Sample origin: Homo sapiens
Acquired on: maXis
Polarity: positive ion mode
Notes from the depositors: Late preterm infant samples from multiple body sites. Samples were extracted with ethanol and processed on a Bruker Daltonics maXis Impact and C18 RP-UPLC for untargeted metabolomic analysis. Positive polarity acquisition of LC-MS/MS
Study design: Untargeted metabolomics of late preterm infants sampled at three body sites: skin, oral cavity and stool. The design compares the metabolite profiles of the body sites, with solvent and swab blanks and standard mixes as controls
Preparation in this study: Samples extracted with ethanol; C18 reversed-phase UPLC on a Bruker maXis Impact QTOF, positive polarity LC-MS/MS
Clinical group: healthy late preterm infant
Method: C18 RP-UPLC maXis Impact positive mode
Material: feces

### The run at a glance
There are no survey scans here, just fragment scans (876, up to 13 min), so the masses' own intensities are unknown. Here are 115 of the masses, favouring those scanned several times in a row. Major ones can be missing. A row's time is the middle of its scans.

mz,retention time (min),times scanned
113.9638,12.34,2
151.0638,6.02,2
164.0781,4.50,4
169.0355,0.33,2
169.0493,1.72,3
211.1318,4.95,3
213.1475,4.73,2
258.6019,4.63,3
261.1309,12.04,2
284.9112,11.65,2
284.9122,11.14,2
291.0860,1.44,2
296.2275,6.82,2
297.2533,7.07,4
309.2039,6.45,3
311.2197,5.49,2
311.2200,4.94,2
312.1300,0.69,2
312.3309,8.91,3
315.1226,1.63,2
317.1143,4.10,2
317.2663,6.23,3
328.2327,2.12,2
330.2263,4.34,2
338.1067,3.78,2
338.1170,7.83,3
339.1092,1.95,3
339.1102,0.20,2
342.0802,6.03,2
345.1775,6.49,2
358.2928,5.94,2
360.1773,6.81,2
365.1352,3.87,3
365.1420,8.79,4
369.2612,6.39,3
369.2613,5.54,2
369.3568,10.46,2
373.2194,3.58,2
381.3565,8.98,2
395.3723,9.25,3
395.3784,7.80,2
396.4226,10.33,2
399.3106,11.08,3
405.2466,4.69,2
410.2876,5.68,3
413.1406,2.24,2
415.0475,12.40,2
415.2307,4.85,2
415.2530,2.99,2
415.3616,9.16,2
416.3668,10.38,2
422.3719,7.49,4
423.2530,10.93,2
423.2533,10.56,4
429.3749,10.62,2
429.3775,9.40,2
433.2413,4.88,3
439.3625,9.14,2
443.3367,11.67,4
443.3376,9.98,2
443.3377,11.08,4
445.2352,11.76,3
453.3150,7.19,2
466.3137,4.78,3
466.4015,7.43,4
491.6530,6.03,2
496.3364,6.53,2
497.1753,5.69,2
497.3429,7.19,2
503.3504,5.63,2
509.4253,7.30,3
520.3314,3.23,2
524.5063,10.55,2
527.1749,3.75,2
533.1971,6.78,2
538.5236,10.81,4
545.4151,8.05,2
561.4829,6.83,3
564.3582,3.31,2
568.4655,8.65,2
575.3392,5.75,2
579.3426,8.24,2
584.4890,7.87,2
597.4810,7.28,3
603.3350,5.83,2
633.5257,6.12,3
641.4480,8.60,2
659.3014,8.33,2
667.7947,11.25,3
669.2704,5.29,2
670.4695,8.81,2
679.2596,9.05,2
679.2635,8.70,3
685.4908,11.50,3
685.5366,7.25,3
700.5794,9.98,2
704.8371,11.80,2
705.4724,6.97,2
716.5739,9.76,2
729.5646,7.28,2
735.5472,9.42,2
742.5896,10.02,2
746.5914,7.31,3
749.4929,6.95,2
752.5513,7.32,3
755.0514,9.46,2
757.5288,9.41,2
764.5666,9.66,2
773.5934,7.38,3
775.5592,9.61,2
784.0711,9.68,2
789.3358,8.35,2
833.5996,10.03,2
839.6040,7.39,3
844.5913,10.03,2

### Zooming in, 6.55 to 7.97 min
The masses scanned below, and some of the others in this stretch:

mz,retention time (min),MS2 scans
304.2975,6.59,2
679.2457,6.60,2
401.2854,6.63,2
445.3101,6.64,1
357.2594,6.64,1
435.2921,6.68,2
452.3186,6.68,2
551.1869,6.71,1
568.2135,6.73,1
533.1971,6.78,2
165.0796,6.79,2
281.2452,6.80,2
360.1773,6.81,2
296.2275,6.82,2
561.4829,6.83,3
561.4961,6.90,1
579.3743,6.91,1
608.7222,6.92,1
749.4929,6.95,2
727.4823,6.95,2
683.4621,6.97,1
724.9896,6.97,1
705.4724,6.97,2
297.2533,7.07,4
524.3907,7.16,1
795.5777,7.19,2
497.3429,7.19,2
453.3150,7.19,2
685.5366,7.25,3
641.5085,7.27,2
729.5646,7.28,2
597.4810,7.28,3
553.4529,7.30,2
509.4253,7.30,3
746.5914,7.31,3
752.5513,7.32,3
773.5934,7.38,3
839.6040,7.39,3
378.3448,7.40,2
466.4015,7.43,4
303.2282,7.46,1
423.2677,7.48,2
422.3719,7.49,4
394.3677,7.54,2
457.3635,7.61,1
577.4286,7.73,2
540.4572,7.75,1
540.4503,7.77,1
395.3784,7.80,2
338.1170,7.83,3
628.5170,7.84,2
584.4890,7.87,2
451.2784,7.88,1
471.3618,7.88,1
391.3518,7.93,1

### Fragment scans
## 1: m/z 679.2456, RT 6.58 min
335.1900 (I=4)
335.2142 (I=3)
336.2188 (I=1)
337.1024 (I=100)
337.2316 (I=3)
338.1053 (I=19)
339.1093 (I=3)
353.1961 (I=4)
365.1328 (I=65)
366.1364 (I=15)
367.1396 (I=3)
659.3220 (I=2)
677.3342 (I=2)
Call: Best ion formula, uncertain: C38H40NaO10+. Another ion of the same compound would help confirm this. Estimated probability 0.56.

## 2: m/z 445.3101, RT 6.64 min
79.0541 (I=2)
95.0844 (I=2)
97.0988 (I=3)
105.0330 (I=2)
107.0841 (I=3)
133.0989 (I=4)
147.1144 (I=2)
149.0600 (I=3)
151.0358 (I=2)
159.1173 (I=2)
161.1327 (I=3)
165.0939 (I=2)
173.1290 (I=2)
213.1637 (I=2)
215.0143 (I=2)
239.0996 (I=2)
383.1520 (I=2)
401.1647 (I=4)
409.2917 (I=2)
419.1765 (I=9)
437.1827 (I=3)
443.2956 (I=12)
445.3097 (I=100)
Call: Best ion formula, uncertain: C31H41O2+.

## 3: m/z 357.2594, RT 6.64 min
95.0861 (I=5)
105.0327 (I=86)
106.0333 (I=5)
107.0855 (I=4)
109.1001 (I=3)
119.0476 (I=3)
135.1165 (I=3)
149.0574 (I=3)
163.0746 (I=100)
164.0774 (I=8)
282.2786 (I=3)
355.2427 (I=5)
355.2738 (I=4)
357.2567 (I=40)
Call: No annotation.

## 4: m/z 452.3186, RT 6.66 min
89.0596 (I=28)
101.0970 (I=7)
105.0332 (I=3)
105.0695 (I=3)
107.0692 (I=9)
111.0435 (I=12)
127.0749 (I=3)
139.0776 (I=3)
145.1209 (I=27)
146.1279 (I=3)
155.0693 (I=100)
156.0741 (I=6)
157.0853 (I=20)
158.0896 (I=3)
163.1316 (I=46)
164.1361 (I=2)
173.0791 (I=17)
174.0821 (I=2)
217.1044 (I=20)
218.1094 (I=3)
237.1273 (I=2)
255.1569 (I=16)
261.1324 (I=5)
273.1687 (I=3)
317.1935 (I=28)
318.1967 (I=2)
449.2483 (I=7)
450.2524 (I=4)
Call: [M+NH4]+ of C22H42O8; best candidate, uncertain: Bis[2-(2-butoxyethoxy)ethyl] hexandioate, CCCCOCCOCCOC(=O)CCCCC(=O)OCCOCCOCCCC. Estimated probability 0.66.
Chance of each structure for C22H42O8 [M+NH4]+:
  Bis[2-(2-butoxyethoxy)ethyl] hexandioate, CCCCOCCOCCOC(=O)CCCCC(=O)OCCOCCOCCCC (66%)
  bis[2-[2-(2-methylpropoxy)ethoxy]ethyl] hexanedioate, CC(C)COCCOCCOC(=O)CCCCC(=O)OCCOCCOCC(C)C (5%)
  other (29%)
Peak formulas, by exact mass:
  89.0596 = C4H9O2+
  101.0970 = C6H13O+
  107.0692 = C4H11O3+
  111.0435 = C6H7O2+
  145.1209 = C8H17O2+
  155.0693 = C8H11O3+
  157.0853 = C8H13O3+
  163.1316 = C8H19O3+
  173.0791 = C8H13O4+
  217.1044 = C10H17O5+

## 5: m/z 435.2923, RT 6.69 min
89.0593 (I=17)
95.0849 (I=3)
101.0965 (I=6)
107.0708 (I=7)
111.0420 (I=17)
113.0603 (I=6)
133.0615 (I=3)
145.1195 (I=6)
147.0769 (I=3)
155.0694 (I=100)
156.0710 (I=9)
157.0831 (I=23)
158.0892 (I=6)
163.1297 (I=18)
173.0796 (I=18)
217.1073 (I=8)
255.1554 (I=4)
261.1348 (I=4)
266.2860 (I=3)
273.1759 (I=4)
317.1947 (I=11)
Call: Elutes with scan 4, and the two masses fit one molecule, C22H42O8, as [M+NH4]+ there and [M+H]+ here. Tentative: Bis[2-(2-butoxyethoxy)ethyl] hexandioate (C22H42O8, [M+H]+), CCCCOCCOCCOC(=O)CCCCC(=O)OCCOCCOCCCC, or a close isomer.
Peak formulas, by exact mass:
  89.0593 = C4H9O2+
  101.0965 = C6H13O+
  107.0708 = C4H11O3+
  111.0420 = C6H7O2+
  113.0603 = C6H9O2+
  155.0694 = C8H11O3+
  173.0796 = C8H13O4+
  217.1073 = C10H17O5+
  261.1348 = C12H21O6+
  317.1947 = C16H29O6+

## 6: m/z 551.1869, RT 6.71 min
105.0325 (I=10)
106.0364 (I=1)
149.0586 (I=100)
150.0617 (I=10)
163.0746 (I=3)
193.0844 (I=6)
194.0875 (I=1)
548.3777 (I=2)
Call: Best ion formula, uncertain: C30H31O10+. This scan alone may not settle the call. Estimated probability 0.82.
Peak formulas, by exact mass:
  105.0325 = C7H5O+
  149.0586 = C9H9O2+
  193.0844 = C11H13O3+

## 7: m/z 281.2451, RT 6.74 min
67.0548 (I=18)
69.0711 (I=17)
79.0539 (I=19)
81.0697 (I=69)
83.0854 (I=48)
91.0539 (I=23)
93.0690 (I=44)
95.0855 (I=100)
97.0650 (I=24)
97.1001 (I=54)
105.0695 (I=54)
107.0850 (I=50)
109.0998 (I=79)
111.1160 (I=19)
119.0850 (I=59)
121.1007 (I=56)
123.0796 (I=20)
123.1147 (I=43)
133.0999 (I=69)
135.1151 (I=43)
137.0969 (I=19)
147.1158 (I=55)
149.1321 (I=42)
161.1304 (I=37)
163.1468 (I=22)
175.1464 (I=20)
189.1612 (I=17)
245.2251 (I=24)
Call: Best ion formula, uncertain: C18H33O2+. This scan alone may not settle the call. Estimated probability 0.90.
Peak formulas, by exact mass:
  67.0548 = C5H7+
  69.0711 = C5H9+
  79.0539 = C6H7+
  81.0697 = C6H9+
  83.0854 = C6H11+
  91.0539 = C7H7+
  93.0690 = C7H9+
  95.0855 = C7H11+
  97.0650 = C6H9O+
  97.1001 = C7H13+
  105.0695 = C8H9+
  107.0850 = C8H11+
  109.0998 = C8H13+
  111.1160 = C8H15+
  119.0850 = C9H11+
  121.1007 = C9H13+
  123.0796 = C8H11O+
  123.1147 = C9H15+
  133.0999 = C10H13+
  135.1151 = C10H15+
  137.0969 = C9H13O+
  147.1158 = C11H15+
  149.1321 = C11H17+
  163.1468 = C12H19+
  245.2251 = C18H29+

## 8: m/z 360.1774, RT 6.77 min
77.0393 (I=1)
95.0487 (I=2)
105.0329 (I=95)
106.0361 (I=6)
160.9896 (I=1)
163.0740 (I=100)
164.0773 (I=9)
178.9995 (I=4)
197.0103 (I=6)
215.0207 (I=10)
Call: [M+NH4]+ of C20H22O5; best candidate, uncertain: Di(propylene glycol) dibenzoate, CC(COCC(C)OC(=O)c1ccccc1)OC(=O)c1ccccc1. Estimated probability 0.62. Likely class: Benzene and substituted derivatives.
Chance of each structure for C20H22O5 [M+NH4]+:
  Di(propylene glycol) dibenzoate, CC(COCC(C)OC(=O)c1ccccc1)OC(=O)c1ccccc1 (62%)
  2-(2-benzoyloxypropoxy)propyl benzoate, CC(COC(=O)c1ccccc1)OCC(C)OC(=O)c1ccccc1 (14%)
  2-(1-benzoyloxypropan-2-yloxy)propyl benzoate, CC(COC(=O)c1ccccc1)OC(C)COC(=O)c1ccccc1 (6%)
  3-(3-benzoyloxypropoxy)propyl benzoate, O=C(OCCCOCCCOC(=O)c1ccccc1)c1ccccc1 (4%)
  other (14%)
Peak formulas, by exact mass:
  105.0329 = C7H5O+
  163.0740 = C10H11O2+

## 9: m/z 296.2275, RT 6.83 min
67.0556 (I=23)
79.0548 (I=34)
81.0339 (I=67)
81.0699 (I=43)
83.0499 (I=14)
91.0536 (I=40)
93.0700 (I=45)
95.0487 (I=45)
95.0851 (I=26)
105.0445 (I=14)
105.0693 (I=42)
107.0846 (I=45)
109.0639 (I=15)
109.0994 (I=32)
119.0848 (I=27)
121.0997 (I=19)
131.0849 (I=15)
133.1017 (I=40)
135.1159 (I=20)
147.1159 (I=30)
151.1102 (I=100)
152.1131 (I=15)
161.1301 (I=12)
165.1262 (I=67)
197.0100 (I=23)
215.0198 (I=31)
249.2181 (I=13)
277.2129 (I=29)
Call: Tentatively the lipid FA 18:3;O (C18H30O3, [M+H]+). What was isolated is the M+1 isotope of that ion. Estimated probability 0.54.

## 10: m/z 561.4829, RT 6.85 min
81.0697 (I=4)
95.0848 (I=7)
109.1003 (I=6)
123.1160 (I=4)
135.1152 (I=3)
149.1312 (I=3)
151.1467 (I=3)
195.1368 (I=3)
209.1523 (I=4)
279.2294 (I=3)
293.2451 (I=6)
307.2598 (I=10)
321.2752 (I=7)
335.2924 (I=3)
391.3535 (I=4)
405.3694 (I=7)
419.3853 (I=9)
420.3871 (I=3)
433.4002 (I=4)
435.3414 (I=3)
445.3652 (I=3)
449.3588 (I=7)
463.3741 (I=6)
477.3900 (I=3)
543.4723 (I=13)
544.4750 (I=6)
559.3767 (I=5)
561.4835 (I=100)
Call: Ion formula C36H65O4+; adduct and structure open. This scan alone may not settle the call. Estimated probability 0.92.
Peak formulas, by exact mass:
  81.0697 = C6H9+
  95.0848 = C7H11+
  109.1003 = C8H13+
  123.1160 = C9H15+
  135.1152 = C10H15+
  149.1312 = C11H17+
  151.1467 = C11H19+
  195.1368 = C12H19O2+
  209.1523 = C13H21O2+
  279.2294 = C18H31O2+
  293.2451 = C19H33O2+
  307.2598 = C20H35O2+
  321.2752 = C21H37O2+
  335.2924 = C22H39O2+
  391.3535 = C26H47O2+
  405.3694 = C27H49O2+
  419.3853 = C28H51O2+
  433.4002 = C29H53O2+
  435.3414 = C27H47O4+
  445.3652 = C29H49O3+
  449.3588 = C28H49O4+
  463.3741 = C29H51O4+
  477.3900 = C30H53O4+
  543.4723 = C36H63O3+
  561.4835 = C36H65O4+ precursor

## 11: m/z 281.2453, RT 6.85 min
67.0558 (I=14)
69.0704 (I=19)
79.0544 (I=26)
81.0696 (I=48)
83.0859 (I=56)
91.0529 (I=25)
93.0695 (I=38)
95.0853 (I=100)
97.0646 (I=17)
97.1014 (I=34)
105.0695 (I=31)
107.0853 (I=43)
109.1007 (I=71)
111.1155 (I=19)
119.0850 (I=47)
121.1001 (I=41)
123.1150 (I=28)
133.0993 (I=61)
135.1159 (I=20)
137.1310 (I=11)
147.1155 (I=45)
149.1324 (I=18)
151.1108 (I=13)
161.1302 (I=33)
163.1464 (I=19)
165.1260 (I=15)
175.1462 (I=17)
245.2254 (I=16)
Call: Ion formula C18H33O2+; adduct and structure open. This scan alone may not settle the call. Estimated probability 0.94.
Peak formulas, by exact mass:
  67.0558 = C5H7+
  69.0704 = C5H9+
  79.0544 = C6H7+
  81.0696 = C6H9+
  83.0859 = C6H11+
  91.0529 = C7H7+
  93.0695 = C7H9+
  95.0853 = C7H11+
  97.0646 = C6H9O+
  97.1014 = C7H13+
  105.0695 = C8H9+
  107.0853 = C8H11+
  109.1007 = C8H13+
  111.1155 = C8H15+
  119.0850 = C9H11+
  121.1001 = C9H13+
  123.1150 = C9H15+
  133.0993 = C10H13+
  135.1159 = C10H15+
  137.1310 = C10H17+
  147.1155 = C11H15+
  149.1324 = C11H17+
  151.1108 = C10H15O+
  163.1464 = C12H19+
  165.1260 = C11H17O+
  245.2254 = C18H29+

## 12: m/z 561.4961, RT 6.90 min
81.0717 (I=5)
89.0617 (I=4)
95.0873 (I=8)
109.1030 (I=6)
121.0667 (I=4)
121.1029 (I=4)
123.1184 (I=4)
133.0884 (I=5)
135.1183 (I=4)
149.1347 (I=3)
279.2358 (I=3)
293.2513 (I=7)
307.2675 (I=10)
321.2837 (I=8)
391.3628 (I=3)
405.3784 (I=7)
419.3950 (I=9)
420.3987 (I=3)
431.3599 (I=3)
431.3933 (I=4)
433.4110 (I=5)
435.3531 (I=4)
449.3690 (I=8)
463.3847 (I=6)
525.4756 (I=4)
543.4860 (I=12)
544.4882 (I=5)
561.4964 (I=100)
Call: Mass differences fit H2O to 543.4860, 2 H2O to 525.4756. Small ions: 135.1183 C10H15+, 123.1184 C9H15+.

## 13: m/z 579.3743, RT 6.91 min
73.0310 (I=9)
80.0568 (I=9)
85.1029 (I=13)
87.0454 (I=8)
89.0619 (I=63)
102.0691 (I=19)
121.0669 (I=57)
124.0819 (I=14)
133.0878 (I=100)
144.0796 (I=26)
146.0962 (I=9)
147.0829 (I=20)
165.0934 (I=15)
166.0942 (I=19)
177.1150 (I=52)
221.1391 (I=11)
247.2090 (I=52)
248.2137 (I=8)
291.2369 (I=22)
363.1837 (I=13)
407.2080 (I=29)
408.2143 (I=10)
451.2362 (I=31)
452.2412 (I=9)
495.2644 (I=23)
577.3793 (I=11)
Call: Small ions: 87.0454 C4H7O2+, 85.1029 C6H13+.

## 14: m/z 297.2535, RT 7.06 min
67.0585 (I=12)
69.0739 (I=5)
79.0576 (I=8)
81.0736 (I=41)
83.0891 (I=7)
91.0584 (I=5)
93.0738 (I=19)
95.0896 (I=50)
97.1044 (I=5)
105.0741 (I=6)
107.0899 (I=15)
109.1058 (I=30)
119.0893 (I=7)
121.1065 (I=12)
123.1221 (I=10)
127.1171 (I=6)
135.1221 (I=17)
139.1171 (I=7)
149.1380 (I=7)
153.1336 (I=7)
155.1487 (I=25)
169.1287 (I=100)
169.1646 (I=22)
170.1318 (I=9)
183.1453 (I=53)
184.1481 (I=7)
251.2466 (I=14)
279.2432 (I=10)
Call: Mass differences fit CH2O2 to 251.2466.

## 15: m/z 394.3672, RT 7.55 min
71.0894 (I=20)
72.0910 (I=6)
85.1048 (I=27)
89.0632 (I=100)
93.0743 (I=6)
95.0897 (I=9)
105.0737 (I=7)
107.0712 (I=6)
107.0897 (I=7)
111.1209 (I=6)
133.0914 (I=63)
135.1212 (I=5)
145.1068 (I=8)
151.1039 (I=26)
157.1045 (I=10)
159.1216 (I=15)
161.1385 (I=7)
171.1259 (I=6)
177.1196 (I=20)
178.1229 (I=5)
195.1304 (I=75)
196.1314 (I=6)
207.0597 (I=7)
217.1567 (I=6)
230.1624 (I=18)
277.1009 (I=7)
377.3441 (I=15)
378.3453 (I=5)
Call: Mass differences fit NH3 to 377.3441. Small ions: 161.1385 C6H17N4O+.

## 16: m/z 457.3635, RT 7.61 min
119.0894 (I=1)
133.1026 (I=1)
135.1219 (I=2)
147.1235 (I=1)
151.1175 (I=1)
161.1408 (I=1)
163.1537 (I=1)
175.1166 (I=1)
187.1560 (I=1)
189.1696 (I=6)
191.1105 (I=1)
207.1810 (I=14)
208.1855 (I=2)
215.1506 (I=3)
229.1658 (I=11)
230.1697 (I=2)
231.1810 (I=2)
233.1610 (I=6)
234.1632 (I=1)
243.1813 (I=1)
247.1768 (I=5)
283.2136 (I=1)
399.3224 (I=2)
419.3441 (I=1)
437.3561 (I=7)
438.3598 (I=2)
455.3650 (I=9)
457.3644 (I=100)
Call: Mass differences fit HF to 437.3561. Small ions: 163.1537 C6H19N4O+, 147.1235 C5H15N4O+.

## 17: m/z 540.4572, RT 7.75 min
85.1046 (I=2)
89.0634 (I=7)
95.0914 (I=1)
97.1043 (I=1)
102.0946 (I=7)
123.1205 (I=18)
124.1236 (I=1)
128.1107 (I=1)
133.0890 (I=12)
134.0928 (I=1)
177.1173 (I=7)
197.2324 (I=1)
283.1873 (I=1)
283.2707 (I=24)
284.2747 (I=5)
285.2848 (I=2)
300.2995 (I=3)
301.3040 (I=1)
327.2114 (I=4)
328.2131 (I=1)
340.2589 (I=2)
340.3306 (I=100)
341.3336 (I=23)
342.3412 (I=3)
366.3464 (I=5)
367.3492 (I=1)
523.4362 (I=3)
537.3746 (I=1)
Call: Best ion formula, uncertain: C32H62NO5+. This scan alone may not settle the call. Estimated probability 0.67.

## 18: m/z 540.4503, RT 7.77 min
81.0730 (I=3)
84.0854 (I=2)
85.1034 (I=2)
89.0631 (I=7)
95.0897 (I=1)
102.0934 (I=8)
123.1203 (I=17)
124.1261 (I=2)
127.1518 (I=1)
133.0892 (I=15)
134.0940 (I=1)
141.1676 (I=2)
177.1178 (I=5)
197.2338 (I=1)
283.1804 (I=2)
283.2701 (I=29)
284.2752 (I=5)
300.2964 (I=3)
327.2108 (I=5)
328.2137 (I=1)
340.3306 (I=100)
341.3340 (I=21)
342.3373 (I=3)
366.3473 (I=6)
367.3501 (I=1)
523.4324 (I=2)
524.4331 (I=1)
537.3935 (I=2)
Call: Best ion formula, uncertain: C28H62NO8+. This scan alone may not settle the call. Much of the strong signal is not assigned to this ion.

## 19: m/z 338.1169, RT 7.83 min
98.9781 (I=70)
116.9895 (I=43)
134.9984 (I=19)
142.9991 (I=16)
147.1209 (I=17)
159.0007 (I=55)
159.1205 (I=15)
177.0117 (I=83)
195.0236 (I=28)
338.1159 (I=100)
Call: Ranked ion formulas (unconfirmed): C15H20N3O4S+ 0.31.

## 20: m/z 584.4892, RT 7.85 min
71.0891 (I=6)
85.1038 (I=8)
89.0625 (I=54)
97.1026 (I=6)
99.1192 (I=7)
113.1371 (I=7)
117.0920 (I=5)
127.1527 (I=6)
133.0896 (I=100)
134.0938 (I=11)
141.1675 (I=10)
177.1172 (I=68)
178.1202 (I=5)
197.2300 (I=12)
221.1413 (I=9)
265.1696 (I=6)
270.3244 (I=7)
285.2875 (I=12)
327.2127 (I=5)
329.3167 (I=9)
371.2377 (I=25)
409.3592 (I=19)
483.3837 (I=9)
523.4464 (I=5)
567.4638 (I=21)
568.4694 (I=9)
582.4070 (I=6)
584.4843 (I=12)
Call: Mass differences fit NH3 to 567.4638. Small ions: 97.1026 C7H13+.

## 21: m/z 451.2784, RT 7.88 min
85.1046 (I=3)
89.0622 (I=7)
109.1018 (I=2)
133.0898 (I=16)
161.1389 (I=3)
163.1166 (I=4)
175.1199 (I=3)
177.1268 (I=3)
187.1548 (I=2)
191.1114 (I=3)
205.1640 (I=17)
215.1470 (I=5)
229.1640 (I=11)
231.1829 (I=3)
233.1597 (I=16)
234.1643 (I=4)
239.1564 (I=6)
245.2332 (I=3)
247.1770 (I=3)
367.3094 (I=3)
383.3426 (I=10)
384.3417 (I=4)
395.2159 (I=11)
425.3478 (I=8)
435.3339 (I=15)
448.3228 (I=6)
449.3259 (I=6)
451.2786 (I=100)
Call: Mass differences fit C4H8 to 395.2159. Small ions: 161.1389 C6H17N4O+, 109.1018 C8H13+.

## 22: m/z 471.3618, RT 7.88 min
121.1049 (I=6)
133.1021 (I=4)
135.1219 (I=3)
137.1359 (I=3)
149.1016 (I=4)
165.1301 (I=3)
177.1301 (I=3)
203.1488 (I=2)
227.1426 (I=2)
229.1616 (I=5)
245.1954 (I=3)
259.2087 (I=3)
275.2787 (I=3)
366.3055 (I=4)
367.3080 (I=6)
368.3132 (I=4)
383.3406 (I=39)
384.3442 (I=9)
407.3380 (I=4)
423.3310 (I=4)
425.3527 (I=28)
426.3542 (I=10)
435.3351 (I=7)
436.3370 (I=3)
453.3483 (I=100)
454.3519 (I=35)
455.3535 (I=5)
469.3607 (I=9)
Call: Best ion formula, uncertain: C29H47N2O3+. This scan alone may not settle the call. Estimated probability 0.69.
Peak formulas, by exact mass:
  367.3080 = C25H39N2+
  383.3406 = C26H43N2+
  425.3527 = C28H45N2O+
  435.3351 = C29H43N2O+
  453.3483 = C29H45N2O2+

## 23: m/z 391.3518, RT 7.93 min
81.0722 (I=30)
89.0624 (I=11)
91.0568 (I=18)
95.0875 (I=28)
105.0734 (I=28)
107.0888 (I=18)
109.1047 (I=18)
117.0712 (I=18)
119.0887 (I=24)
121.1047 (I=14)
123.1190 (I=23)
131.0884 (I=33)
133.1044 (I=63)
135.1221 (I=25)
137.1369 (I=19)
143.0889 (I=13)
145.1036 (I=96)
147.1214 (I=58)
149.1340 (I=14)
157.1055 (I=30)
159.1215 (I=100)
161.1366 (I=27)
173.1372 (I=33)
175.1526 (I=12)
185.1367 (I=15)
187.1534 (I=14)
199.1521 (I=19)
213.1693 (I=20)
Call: Small ions: 149.1340 C11H17+.

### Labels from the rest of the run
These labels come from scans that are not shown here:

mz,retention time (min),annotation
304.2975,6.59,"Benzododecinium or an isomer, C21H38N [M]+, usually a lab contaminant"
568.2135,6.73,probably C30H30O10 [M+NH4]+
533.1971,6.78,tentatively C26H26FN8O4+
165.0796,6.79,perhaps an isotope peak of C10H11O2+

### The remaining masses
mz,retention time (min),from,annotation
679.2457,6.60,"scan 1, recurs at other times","tentatively C38H40NaO10+ (perhaps background, or a peak's tail)"
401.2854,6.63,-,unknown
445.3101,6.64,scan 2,tentatively C31H41O2+
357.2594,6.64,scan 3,unknown
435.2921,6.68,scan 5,"tentatively Bis[2-(2-butoxyethoxy)ethyl] hexandioate or an isomer, C22H42O8 [M+H]+, usually a lab contaminant"
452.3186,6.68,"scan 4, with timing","probably [M+NH4]+ of the molecule that gives 435.2921 (tentatively Bis[2-(2-butoxyethoxy)ethyl] hexandioate or an isomer), usually a lab contaminant"
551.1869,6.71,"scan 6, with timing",probably [M+H]+ of the molecule that gives 568.2135 (C30H30O10)
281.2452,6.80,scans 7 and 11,tentatively C18H33O2+
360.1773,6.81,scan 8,"tentatively Di(propylene glycol) dibenzoate, C20H22O5 [M+NH4]+, usually a lab contaminant"
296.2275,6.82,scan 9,perhaps an isotope peak of C18H31O3+
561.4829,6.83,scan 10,probably C36H65O4+
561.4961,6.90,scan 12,unknown
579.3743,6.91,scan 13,unknown
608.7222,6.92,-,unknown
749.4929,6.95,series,"likely an ethoxylated polymer, in a series 44.026 Da apart in neutral mass"
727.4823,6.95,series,"likely an ethoxylated polymer, in a series 44.026 Da apart in neutral mass"
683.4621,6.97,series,"likely an ethoxylated polymer, in a series 44.026 Da apart in neutral mass"
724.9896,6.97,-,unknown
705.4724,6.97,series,"likely an ethoxylated polymer, in a series 44.026 Da apart in neutral mass"
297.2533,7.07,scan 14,unknown
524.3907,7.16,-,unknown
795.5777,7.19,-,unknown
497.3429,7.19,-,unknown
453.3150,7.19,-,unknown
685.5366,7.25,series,"likely an ethoxylated polymer, in a series 44.026 Da apart in neutral mass"
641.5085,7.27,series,"likely an ethoxylated polymer, in a series 44.026 Da apart in neutral mass"
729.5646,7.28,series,"likely an ethoxylated polymer, in a series 44.026 Da apart in neutral mass"
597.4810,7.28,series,"likely an ethoxylated polymer, in a series 44.026 Da apart in neutral mass"
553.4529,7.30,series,"likely an ethoxylated polymer, in a series 44.026 Da apart in neutral mass"
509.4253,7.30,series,"likely an ethoxylated polymer, in a series 44.026 Da apart in neutral mass"
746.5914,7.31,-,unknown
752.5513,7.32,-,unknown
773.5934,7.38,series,"likely an ethoxylated polymer, in a series 44.026 Da apart in neutral mass"
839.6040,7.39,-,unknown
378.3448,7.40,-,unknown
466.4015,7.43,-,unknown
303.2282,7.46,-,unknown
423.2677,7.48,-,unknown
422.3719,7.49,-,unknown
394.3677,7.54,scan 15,unknown
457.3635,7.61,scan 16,unknown
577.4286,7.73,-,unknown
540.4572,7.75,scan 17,tentatively C32H62NO5+
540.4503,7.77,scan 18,tentatively C28H62NO8+ (the spectrum may be mixed)
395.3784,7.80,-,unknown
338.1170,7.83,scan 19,unknown
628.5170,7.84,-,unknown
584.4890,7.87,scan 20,unknown
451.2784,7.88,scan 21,unknown
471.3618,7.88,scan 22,tentatively C29H47N2O3+
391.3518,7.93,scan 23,unknown

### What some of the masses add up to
- At 6.68 min, 2 masses probably come from one molecule, tentatively Bis[2-(2-butoxyethoxy)ethyl] hexandioate or an isomer (C22H42O8), usually a lab contaminant: 435.2921 [M+H]+ and 452.3186 [M+NH4]+.
- At 6.73 min, 2 masses probably come from one molecule, C30H30O10: 568.2135 [M+NH4]+ and 551.1869 [M+H]+.